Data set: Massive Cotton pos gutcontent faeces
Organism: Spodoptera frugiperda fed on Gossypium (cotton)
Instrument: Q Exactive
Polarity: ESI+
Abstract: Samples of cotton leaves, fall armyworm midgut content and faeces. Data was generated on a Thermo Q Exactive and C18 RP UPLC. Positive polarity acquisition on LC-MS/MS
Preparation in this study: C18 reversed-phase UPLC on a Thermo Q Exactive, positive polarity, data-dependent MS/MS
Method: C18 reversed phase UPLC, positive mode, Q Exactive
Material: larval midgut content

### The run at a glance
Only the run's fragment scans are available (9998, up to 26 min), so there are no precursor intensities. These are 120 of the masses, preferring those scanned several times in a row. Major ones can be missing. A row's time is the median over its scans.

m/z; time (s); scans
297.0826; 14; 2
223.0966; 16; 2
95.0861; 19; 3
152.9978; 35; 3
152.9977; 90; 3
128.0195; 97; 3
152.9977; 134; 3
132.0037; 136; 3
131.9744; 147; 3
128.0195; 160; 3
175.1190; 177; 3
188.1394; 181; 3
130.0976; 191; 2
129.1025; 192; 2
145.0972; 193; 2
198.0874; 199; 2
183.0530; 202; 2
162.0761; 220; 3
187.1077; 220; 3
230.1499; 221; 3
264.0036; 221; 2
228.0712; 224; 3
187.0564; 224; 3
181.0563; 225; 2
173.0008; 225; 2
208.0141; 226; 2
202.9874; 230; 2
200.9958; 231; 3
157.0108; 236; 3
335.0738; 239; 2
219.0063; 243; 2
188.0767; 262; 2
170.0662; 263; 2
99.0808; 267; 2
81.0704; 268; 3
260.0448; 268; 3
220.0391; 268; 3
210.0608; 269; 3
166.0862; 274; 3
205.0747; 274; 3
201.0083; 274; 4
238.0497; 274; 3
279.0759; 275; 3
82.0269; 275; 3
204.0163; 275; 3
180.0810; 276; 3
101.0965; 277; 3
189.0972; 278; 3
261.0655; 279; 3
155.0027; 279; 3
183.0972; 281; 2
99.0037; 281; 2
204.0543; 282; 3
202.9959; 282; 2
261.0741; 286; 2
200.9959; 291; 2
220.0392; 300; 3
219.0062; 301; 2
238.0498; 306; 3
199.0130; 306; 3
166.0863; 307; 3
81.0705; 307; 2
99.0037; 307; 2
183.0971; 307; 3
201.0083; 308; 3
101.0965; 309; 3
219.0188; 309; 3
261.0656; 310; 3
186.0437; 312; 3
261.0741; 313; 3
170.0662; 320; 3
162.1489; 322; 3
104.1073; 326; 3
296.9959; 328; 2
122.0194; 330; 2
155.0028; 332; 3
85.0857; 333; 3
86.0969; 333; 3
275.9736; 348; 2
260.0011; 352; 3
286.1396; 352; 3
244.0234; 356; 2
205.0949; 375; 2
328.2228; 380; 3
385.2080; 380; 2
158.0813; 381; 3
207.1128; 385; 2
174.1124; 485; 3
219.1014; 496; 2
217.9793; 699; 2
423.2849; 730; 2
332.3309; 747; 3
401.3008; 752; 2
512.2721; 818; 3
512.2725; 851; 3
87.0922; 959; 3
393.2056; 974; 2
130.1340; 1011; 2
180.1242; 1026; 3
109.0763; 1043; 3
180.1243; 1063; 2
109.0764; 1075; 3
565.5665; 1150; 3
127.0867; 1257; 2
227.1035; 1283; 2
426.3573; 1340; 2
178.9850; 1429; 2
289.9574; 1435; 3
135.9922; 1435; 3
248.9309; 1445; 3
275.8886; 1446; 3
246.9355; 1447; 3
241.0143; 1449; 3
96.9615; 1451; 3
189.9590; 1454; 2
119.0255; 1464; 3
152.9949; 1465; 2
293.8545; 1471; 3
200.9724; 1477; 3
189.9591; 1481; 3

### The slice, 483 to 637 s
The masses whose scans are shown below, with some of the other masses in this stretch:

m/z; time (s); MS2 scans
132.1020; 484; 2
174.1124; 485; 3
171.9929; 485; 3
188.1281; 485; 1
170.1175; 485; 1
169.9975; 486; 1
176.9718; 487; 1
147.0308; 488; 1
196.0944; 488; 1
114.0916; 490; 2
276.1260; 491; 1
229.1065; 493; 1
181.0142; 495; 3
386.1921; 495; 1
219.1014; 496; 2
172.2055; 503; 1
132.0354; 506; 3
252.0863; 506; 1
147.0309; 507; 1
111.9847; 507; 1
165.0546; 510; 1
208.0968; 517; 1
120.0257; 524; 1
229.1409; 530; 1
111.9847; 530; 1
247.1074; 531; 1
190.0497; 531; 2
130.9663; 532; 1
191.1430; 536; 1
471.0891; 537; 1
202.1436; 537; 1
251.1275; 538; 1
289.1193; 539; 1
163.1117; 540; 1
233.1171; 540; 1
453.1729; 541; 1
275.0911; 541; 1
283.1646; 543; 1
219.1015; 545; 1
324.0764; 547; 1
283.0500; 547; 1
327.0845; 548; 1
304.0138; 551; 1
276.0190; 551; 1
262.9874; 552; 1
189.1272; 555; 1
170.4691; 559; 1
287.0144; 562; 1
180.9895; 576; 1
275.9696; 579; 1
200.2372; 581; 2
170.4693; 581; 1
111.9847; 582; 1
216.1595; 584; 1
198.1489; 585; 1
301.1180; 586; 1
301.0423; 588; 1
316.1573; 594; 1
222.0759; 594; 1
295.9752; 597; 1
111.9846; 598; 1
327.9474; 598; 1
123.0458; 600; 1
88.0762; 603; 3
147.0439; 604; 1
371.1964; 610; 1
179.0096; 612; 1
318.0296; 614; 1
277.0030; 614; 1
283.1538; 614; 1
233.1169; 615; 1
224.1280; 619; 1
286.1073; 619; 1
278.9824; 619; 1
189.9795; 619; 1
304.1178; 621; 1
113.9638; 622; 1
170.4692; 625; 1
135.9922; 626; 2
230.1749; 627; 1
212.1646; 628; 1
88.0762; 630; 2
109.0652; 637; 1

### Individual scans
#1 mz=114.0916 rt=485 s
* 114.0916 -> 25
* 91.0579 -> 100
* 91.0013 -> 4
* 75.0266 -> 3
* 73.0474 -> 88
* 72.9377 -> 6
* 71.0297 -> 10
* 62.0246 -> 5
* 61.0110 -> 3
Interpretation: Tentative composition C6H12NO+. The call may need more than this one scan. Some main peaks are unassigned, so the spectrum may be mixed.

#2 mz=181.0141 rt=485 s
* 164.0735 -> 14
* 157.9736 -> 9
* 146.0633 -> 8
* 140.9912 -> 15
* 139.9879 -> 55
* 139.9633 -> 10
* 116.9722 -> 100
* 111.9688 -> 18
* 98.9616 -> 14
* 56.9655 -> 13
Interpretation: Likely inorganic or metal-containing ion.

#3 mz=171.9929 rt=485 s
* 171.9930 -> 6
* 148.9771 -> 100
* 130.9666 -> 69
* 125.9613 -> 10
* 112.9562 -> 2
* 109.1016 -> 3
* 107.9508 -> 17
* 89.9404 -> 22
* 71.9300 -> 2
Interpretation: Likely inorganic or metal-containing ion.

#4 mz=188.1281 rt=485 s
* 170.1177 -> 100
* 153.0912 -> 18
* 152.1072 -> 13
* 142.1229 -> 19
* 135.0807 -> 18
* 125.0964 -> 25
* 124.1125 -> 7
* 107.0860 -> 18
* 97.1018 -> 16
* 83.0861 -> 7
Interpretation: [M+H]+ of C9H17NO3; best candidate, uncertain: 9-amino-9-oxononanoic acid, NC(=O)CCCCCCCC(=O)O. Class: Fatty Acyls.
Fragment ions: 170.1177 C9H16NO2+ loss of H2O; 153.0912 C9H13O2+ loss of H2O + NH3; 152.1072 C9H14NO+ loss of 2 H2O; 142.1229 C8H16NO+ loss of CH2O2; 135.0807 C9H11O+ loss of 2 H2O + NH3; 125.0964 C8H13O+ loss of CH5NO2; 124.1125 C8H14N+ loss of CH2O2 + H2O; 107.0860 C8H11+; 97.1018 C7H13+ loss of C2H5NO3; 83.0861 C6H11+
Candidates for C9H17NO3 [M+H]+, with the chance of each: 9-amino-9-oxononanoic acid, NC(=O)CCCCCCCC(=O)O (52%); 8-amino-7-oxononanoic acid, CC(N)C(=O)CCCCCC(=O)O (7%); 8-amino-2-methyl-8-oxooctanoic acid, CC(CCCCCC(N)=O)C(=O)O (5%); something else (36%)

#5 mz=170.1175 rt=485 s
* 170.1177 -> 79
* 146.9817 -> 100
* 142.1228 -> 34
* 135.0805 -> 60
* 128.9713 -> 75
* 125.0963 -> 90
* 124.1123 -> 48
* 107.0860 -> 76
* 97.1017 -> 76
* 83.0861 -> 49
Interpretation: Comes out with scan 4, and together they fit one molecule, C9H17NO3, as [M+H]+ there and [M+H-H2O]+ here. The ion is then C9H16NO2+.
Fragment ions: 170.1177 C9H16NO2+ (precursor); 142.1228 C8H16NO+ loss of CO; 135.0805 C9H11O+ loss of H2O + NH3; 125.0963 C8H13O+ loss of CH3NO; 124.1123 C8H14N+ loss of CH2O2; 107.0860 C8H11+ loss of CH5NO2; 97.1017 C7H13+ loss of C2H3NO2; 83.0861 C6H11+ loss of C3H5NO2

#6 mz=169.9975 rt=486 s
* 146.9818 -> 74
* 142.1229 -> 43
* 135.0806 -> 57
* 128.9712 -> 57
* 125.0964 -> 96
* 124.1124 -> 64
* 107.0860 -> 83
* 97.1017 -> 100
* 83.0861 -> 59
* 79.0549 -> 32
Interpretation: Likely inorganic or metal-containing ion. This scan alone may not settle the call.

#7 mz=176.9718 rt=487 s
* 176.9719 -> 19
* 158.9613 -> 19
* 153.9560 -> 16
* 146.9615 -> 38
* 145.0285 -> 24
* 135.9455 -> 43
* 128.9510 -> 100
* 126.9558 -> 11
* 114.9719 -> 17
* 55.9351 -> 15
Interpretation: Likely inorganic or metal-containing ion.

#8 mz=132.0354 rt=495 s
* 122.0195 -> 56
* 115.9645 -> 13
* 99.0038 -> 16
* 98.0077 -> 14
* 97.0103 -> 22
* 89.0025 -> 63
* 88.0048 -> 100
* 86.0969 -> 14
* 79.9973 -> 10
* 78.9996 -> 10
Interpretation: No confident formula. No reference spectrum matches.

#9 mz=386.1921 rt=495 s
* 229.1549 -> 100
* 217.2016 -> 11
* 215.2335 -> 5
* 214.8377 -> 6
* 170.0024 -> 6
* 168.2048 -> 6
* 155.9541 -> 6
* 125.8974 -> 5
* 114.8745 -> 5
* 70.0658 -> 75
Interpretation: Tentative composition C17H28N3O7+.
Fragment ions: 229.1549 C11H21N2O3+; 70.0658 C4H8N+
Candidates for C17H27N3O7 [M+H]+, with the chance of each: CC(C)CC(NC(=O)C1CCCN1C(=O)CNC(=O)CCC(=O)O)C(=O)O (in silico) (9%); CC(=O)NC(CC(=O)O)C(=O)N1CCCC1C(=O)NC(CC(C)C)C(=O)O (in silico) (4%); CCC(C)C(NC(=O)C1CCCN1C(=O)C(CC(=O)O)NC(C)=O)C(=O)O (in silico) (3%); something else (84%)

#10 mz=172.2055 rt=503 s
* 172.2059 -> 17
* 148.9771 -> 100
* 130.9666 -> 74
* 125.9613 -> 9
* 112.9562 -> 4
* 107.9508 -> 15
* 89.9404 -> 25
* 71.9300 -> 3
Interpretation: Tentative composition C11H26N+. Some main peaks are unassigned, so the spectrum may be mixed.

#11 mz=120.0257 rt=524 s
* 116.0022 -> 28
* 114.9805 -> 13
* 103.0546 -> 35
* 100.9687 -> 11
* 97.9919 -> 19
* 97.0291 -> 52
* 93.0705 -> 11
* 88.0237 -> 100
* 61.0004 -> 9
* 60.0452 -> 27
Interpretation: No confident formula. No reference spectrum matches.

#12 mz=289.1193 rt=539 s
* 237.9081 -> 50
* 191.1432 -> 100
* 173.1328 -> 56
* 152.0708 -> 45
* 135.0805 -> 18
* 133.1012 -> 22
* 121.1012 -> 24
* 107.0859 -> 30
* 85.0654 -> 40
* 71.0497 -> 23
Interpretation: Mass differences fit H3PO4 to 191.1432. By mass alone: 152.0708 C8H10NO2+, 133.1012 C10H13+, 121.1012 C9H13+, 107.0859 C8H11+, 85.0654 C5H9O+, 71.0497 C4H7O+. No confident formula. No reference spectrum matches.

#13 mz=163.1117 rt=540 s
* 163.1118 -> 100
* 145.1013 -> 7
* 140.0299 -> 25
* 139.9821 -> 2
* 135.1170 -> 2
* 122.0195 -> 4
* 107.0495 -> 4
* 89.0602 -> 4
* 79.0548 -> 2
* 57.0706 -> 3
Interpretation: The ion is C11H15O+.

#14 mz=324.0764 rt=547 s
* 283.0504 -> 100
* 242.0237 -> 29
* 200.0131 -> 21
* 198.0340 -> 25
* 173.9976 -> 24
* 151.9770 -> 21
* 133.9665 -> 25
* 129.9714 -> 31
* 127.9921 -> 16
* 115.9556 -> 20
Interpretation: Probably not a sample metabolite as such: iron adduct ion, FeC13H20N2O4+.

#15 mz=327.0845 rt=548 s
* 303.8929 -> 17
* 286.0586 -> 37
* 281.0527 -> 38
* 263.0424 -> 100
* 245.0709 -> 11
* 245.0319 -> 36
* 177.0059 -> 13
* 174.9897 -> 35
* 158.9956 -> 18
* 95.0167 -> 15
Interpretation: Probably not a sample metabolite as such: nickel adduct ion, NiC13H21N2O4+.

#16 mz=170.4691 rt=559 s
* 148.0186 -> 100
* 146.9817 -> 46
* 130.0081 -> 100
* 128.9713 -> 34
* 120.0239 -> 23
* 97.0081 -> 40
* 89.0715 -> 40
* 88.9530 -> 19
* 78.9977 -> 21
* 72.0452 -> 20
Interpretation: No confident formula. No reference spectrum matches.

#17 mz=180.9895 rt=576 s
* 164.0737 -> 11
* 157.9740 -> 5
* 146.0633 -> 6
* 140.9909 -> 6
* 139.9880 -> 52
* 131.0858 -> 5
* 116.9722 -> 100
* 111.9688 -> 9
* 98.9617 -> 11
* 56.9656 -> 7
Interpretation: Likely inorganic or metal-containing ion.

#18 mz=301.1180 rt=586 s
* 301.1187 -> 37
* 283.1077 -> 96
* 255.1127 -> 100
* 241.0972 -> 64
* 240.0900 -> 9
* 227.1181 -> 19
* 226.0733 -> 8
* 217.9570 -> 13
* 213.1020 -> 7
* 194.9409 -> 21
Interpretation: Ion C16H17N2O4+, likely [M+H]+ of C16H16N2O4; structure open.
Fragment ions: 301.1187 C16H17N2O4+ (precursor); 283.1077 C16H15N2O3+ loss of H2O; 255.1127 C15H15N2O2+ loss of CH2O2; 241.0972 C14H13N2O2+ loss of C2H4O2; 227.1181 C14H15N2O+ loss of C2H2O3; 213.1020 C13H13N2O+ loss of C3H4O3
Candidates for C16H16N2O4 [M+H]+, with the chance of each: C=CC1=C(C)C(=CC2=NC(=O)C(CCC(=O)O)=C2C)NC1=O (10%); something else (90%)

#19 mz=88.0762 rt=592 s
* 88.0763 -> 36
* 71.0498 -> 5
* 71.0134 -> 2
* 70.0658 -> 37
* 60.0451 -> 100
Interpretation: Ion C4H10NO+, likely [M+H]+ of C4H9NO; structure open.
Fragment ions: 88.0763 C4H10NO+ (precursor); 71.0498 C4H7O+ loss of NH3; 70.0658 C4H8N+ loss of H2O; 60.0451 C2H6NO+ loss of C2H4
Candidates for C4H9NO [M+H]+, with the chance of each: N-ethylacetamide, CCNC(C)=O (43%); 3-methylazetidin-2-ol, CC1CNC1O (6%); 1-methylazetidin-2-ol, CN1CCC1O (6%); 2-methylazetidin-2-ol, CC1(O)CCN1 (4%); something else (41%)

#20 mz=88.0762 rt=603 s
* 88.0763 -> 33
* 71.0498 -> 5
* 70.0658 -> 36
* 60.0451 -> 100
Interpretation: Ion C4H10NO+, likely [M+H]+ of C4H9NO; structure open.
Fragment ions: 88.0763 C4H10NO+ (precursor); 71.0498 C4H7O+ loss of NH3; 70.0658 C4H8N+ loss of H2O; 60.0451 C2H6NO+ loss of C2H4
Candidates for C4H9NO [M+H]+, with the chance of each: N-ethylacetamide, CCNC(C)=O (43%); 3-methylazetidin-2-ol, CC1CNC1O (6%); 1-methylazetidin-2-ol, CN1CCC1O (6%); 2-methylazetidin-2-ol, CC1(O)CCN1 (4%); something else (41%)

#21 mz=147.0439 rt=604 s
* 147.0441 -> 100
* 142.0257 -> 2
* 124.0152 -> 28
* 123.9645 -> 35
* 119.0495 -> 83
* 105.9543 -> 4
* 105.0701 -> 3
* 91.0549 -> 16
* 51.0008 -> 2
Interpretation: The ion is C9H7O2+.
Fragment ions: 147.0441 C9H7O2+ (precursor); 119.0495 C8H7O+ loss of CO; 91.0549 C7H7+ loss of C2O2

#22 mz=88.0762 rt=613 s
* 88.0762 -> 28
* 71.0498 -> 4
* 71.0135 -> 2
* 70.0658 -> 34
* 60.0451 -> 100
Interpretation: Ion C4H10NO+, likely [M+H]+ of C4H9NO; structure open.
Fragment ions: 88.0762 C4H10NO+ (precursor); 71.0498 C4H7O+ loss of NH3; 70.0658 C4H8N+ loss of H2O; 60.0451 C2H6NO+ loss of C2H4
Candidates for C4H9NO [M+H]+, with the chance of each: N-ethylacetamide, CCNC(C)=O (43%); 3-methylazetidin-2-ol, CC1CNC1O (6%); 1-methylazetidin-2-ol, CN1CCC1O (6%); 2-methylazetidin-2-ol, CC1(O)CCN1 (4%); something else (41%)

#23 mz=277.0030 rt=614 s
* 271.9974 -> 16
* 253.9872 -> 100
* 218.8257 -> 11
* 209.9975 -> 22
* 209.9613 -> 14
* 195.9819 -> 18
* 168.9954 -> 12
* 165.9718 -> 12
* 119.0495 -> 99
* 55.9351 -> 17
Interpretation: Probably not a sample metabolite as such: iron adduct ion, FeC11H11NO4+.

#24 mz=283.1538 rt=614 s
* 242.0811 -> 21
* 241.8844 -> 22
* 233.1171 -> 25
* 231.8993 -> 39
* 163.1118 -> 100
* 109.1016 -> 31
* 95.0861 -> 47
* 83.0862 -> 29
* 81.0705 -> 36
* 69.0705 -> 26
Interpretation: Ion C15H23O5+, likely [M+H]+ of C15H22O5; structure open.
Fragment ions: 233.1171 C14H17O3+; 163.1118 C11H15O+; 109.1016 C8H13+; 95.0861 C7H11+; 83.0862 C6H11+; 81.0705 C6H9+; 69.0705 C5H9+

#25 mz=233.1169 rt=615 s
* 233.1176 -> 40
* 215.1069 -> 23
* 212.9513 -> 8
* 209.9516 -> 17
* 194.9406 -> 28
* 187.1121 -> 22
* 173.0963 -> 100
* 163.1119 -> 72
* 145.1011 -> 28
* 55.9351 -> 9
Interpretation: The ion is C14H17O3+.
Fragment ions: 233.1176 C14H17O3+ (precursor); 215.1069 C14H15O2+ loss of H2O; 187.1121 C13H15O+ loss of CH2O2; 173.0963 C12H13O+ loss of C2H4O2; 163.1119 C11H15O+ loss of C3H2O2; 145.1011 C11H13+ loss of C3H4O3

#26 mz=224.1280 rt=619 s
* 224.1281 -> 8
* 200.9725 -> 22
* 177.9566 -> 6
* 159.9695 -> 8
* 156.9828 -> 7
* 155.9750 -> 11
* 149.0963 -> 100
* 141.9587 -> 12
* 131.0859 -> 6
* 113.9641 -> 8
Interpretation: The ion is C12H18NO3+.
Fragment ions: 224.1281 C12H18NO3+ (precursor); 149.0963 C10H13O+ loss of C2H5NO2; 131.0859 C10H11+ loss of C2H7NO3

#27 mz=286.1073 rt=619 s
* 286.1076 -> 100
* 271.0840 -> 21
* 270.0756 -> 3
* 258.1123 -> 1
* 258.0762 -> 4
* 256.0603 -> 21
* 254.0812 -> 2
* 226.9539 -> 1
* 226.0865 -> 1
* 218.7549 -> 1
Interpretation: Ion C16H16NO4+, likely [M+H]+ of C16H15NO4; structure open.
Fragment ions: 286.1076 C16H16NO4+ (precursor); 271.0840 C15H13NO4+•; 258.1123 C15H16NO3+ loss of CO; 258.0762 C14H12NO4+ loss of C2H4; 256.0603 C14H10NO4+ loss of C2H6; 254.0812 C15H12NO3+ loss of CH4O; 226.0865 C14H12NO2+ loss of C2H4O2
Candidates for C16H15NO4 [M+H]+, with the chance of each: COc1cc2oc(=O)c3c(c2c2nc(C)oc12)CCCC3 (10%); something else (90%)

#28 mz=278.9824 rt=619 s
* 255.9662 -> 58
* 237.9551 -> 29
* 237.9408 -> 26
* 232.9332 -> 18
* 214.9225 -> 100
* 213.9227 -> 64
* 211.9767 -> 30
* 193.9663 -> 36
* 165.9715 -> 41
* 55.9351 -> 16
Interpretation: Likely inorganic or metal-containing ion.

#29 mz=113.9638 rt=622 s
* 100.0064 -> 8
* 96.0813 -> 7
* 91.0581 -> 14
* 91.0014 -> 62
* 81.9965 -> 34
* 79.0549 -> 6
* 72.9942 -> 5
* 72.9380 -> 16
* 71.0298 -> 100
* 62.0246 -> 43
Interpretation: No confident formula. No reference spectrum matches.

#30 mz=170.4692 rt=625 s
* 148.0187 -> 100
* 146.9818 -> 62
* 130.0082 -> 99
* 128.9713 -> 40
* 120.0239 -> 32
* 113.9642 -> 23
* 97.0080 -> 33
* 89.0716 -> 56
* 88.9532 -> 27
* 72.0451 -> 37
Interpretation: No confident formula. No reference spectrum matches.

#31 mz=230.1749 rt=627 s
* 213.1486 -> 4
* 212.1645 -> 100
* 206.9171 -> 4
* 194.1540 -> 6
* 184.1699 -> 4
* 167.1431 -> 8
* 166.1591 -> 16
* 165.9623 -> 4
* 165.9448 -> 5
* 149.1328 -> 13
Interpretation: Ion C12H24NO3+, likely [M+H]+ of C12H23NO3; structure open.
Fragment ions: 213.1486 C12H21O3+ loss of NH3; 212.1645 C12H22NO2+ loss of H2O; 194.1540 C12H20NO+ loss of 2 H2O; 184.1699 C11H22NO+ loss of CH2O2; 167.1431 C11H19O+ loss of CH5NO2; 166.1591 C11H20N+ loss of CH2O2 + H2O; 149.1328 C11H17+
Candidates for C12H23NO3 [M+H]+, with the chance of each: 12-amino-12-oxododecanoic acid, NC(=O)CCCCCCCCCCC(=O)O (in silico) (21%); something else (79%)

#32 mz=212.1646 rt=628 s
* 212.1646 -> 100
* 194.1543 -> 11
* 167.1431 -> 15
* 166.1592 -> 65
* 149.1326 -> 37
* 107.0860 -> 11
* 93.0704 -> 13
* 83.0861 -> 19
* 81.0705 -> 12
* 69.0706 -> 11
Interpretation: Comes out with scan 31, and together they fit one molecule, C12H23NO3, as [M+H]+ there and [M+H-H2O]+ here. The ion is then C12H22NO2+.
Fragment ions: 212.1646 C12H22NO2+ (precursor); 194.1543 C12H20NO+ loss of H2O; 167.1431 C11H19O+ loss of CH3NO; 166.1592 C11H20N+ loss of CH2O2; 149.1326 C11H17+ loss of CH5NO2; 107.0860 C8H11+; 93.0704 C7H9+; 83.0861 C6H11+; 81.0705 C6H9+; 69.0706 C5H9+

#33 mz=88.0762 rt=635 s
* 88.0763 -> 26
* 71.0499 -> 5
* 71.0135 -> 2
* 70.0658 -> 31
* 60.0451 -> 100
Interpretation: Ion C4H10NO+, likely [M+H]+ of C4H9NO; structure open.
Fragment ions: 88.0763 C4H10NO+ (precursor); 71.0499 C4H7O+ loss of NH3; 70.0658 C4H8N+ loss of H2O; 60.0451 C2H6NO+ loss of C2H4
Candidates for C4H9NO [M+H]+, with the chance of each: N-ethylacetamide, CCNC(C)=O (43%); 3-methylazetidin-2-ol, CC1CNC1O (6%); 1-methylazetidin-2-ol, CN1CCC1O (6%); 2-methylazetidin-2-ol, CC1(O)CCN1 (4%); something else (41%)

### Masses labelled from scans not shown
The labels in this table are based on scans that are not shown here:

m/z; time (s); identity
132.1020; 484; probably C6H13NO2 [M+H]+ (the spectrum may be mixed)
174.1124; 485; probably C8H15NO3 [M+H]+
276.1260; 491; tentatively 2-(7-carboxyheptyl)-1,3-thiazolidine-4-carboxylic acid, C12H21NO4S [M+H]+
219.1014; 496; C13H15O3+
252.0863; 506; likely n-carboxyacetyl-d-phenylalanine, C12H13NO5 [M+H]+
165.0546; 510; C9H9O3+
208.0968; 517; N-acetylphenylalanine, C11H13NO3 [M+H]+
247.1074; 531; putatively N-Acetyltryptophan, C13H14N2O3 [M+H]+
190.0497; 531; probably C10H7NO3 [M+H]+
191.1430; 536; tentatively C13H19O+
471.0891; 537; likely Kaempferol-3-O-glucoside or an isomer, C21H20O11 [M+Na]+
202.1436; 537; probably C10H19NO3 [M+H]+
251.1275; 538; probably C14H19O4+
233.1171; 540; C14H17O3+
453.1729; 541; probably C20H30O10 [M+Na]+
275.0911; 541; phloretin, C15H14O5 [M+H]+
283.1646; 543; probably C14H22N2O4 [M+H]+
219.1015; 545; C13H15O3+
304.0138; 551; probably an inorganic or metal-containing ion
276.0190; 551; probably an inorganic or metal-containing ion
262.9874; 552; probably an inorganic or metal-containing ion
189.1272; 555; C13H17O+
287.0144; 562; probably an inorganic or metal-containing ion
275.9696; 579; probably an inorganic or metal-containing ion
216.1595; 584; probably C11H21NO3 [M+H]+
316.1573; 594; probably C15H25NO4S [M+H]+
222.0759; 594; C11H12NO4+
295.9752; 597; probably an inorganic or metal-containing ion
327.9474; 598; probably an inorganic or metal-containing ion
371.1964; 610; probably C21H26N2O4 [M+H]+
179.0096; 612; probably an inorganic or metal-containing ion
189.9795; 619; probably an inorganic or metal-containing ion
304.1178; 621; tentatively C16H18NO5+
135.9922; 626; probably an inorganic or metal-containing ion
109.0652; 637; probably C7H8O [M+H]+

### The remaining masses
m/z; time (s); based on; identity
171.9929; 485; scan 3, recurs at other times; probably an inorganic or metal-containing ion (perhaps background, or a peak's tail)
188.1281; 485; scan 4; tentatively 9-amino-9-oxononanoic acid, C9H17NO3 [M+H]+
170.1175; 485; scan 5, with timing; probably [M+H-H2O]+ of the molecule that gives 188.1281 (tentatively 9-amino-9-oxononanoic acid)
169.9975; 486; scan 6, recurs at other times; probably an inorganic or metal-containing ion (perhaps background, or a peak's tail)
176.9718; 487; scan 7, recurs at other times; probably an inorganic or metal-containing ion (perhaps background, or a peak's tail)
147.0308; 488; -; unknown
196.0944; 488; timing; probably [M+Na]+ of the molecule that gives 174.1124 (C8H15NO3)
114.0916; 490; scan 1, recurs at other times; tentatively C6H12NO+ (the spectrum may be mixed) (perhaps background, or a peak's tail)
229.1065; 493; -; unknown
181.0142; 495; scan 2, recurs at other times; probably an inorganic or metal-containing ion (perhaps background, or a peak's tail)
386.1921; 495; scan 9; tentatively C17H28N3O7+
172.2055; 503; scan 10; tentatively C11H26N+ (the spectrum may be mixed)
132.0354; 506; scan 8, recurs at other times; unknown (perhaps background, or a peak's tail)
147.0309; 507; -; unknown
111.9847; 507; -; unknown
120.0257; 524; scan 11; unknown
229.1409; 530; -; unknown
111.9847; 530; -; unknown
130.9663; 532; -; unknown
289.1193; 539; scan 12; unknown
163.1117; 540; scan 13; probably C11H15O+
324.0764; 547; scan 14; probably an iron adduct ion
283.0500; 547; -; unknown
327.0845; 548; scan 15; probably a nickel adduct ion
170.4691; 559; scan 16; unknown
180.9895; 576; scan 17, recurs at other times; probably an inorganic or metal-containing ion (perhaps background, or a peak's tail)
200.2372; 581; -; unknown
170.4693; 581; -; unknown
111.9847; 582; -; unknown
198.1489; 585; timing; probably [M+H-H2O]+ of the molecule that gives 216.1595 (C11H21NO3)
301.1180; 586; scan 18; probably C16H16N2O4 [M+H]+
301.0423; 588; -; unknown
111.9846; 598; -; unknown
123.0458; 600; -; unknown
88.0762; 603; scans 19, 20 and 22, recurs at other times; probably C4H9NO [M+H]+ (perhaps background, or a peak's tail)
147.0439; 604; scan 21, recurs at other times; C9H7O2+ (perhaps background, or a peak's tail)
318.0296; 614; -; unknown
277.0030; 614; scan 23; probably an iron adduct ion
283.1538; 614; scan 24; probably C15H22O5 [M+H]+
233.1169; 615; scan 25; C14H17O3+
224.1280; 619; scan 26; C12H18NO3+
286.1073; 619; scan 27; probably C16H15NO4 [M+H]+
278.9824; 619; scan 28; probably an inorganic or metal-containing ion
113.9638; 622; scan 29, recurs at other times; unknown (perhaps background, or a peak's tail)
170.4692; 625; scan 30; unknown
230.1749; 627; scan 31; probably C12H23NO3 [M+H]+
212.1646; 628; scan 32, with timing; probably [M+H-H2O]+ of the molecule that gives 230.1749 (C12H23NO3)
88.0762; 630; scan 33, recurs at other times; probably C4H9NO [M+H]+ (perhaps background, or a peak's tail)

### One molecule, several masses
- At 485 s, 2 masses probably come from one molecule, C8H15NO3: 174.1124 [M+H]+ and 196.0944 [M+Na]+.
- At 485 s, 2 masses probably come from one molecule, tentatively 9-amino-9-oxononanoic acid (C9H17NO3): 188.1281 [M+H]+ and 170.1175 [M+H-H2O]+.
- At 584 s, 2 masses probably come from one molecule, C11H21NO3: 216.1595 [M+H]+ and 198.1489 [M+H-H2O]+.
- At 627 s, 2 masses probably come from one molecule, C12H23NO3: 230.1749 [M+H]+ and 212.1646 [M+H-H2O]+.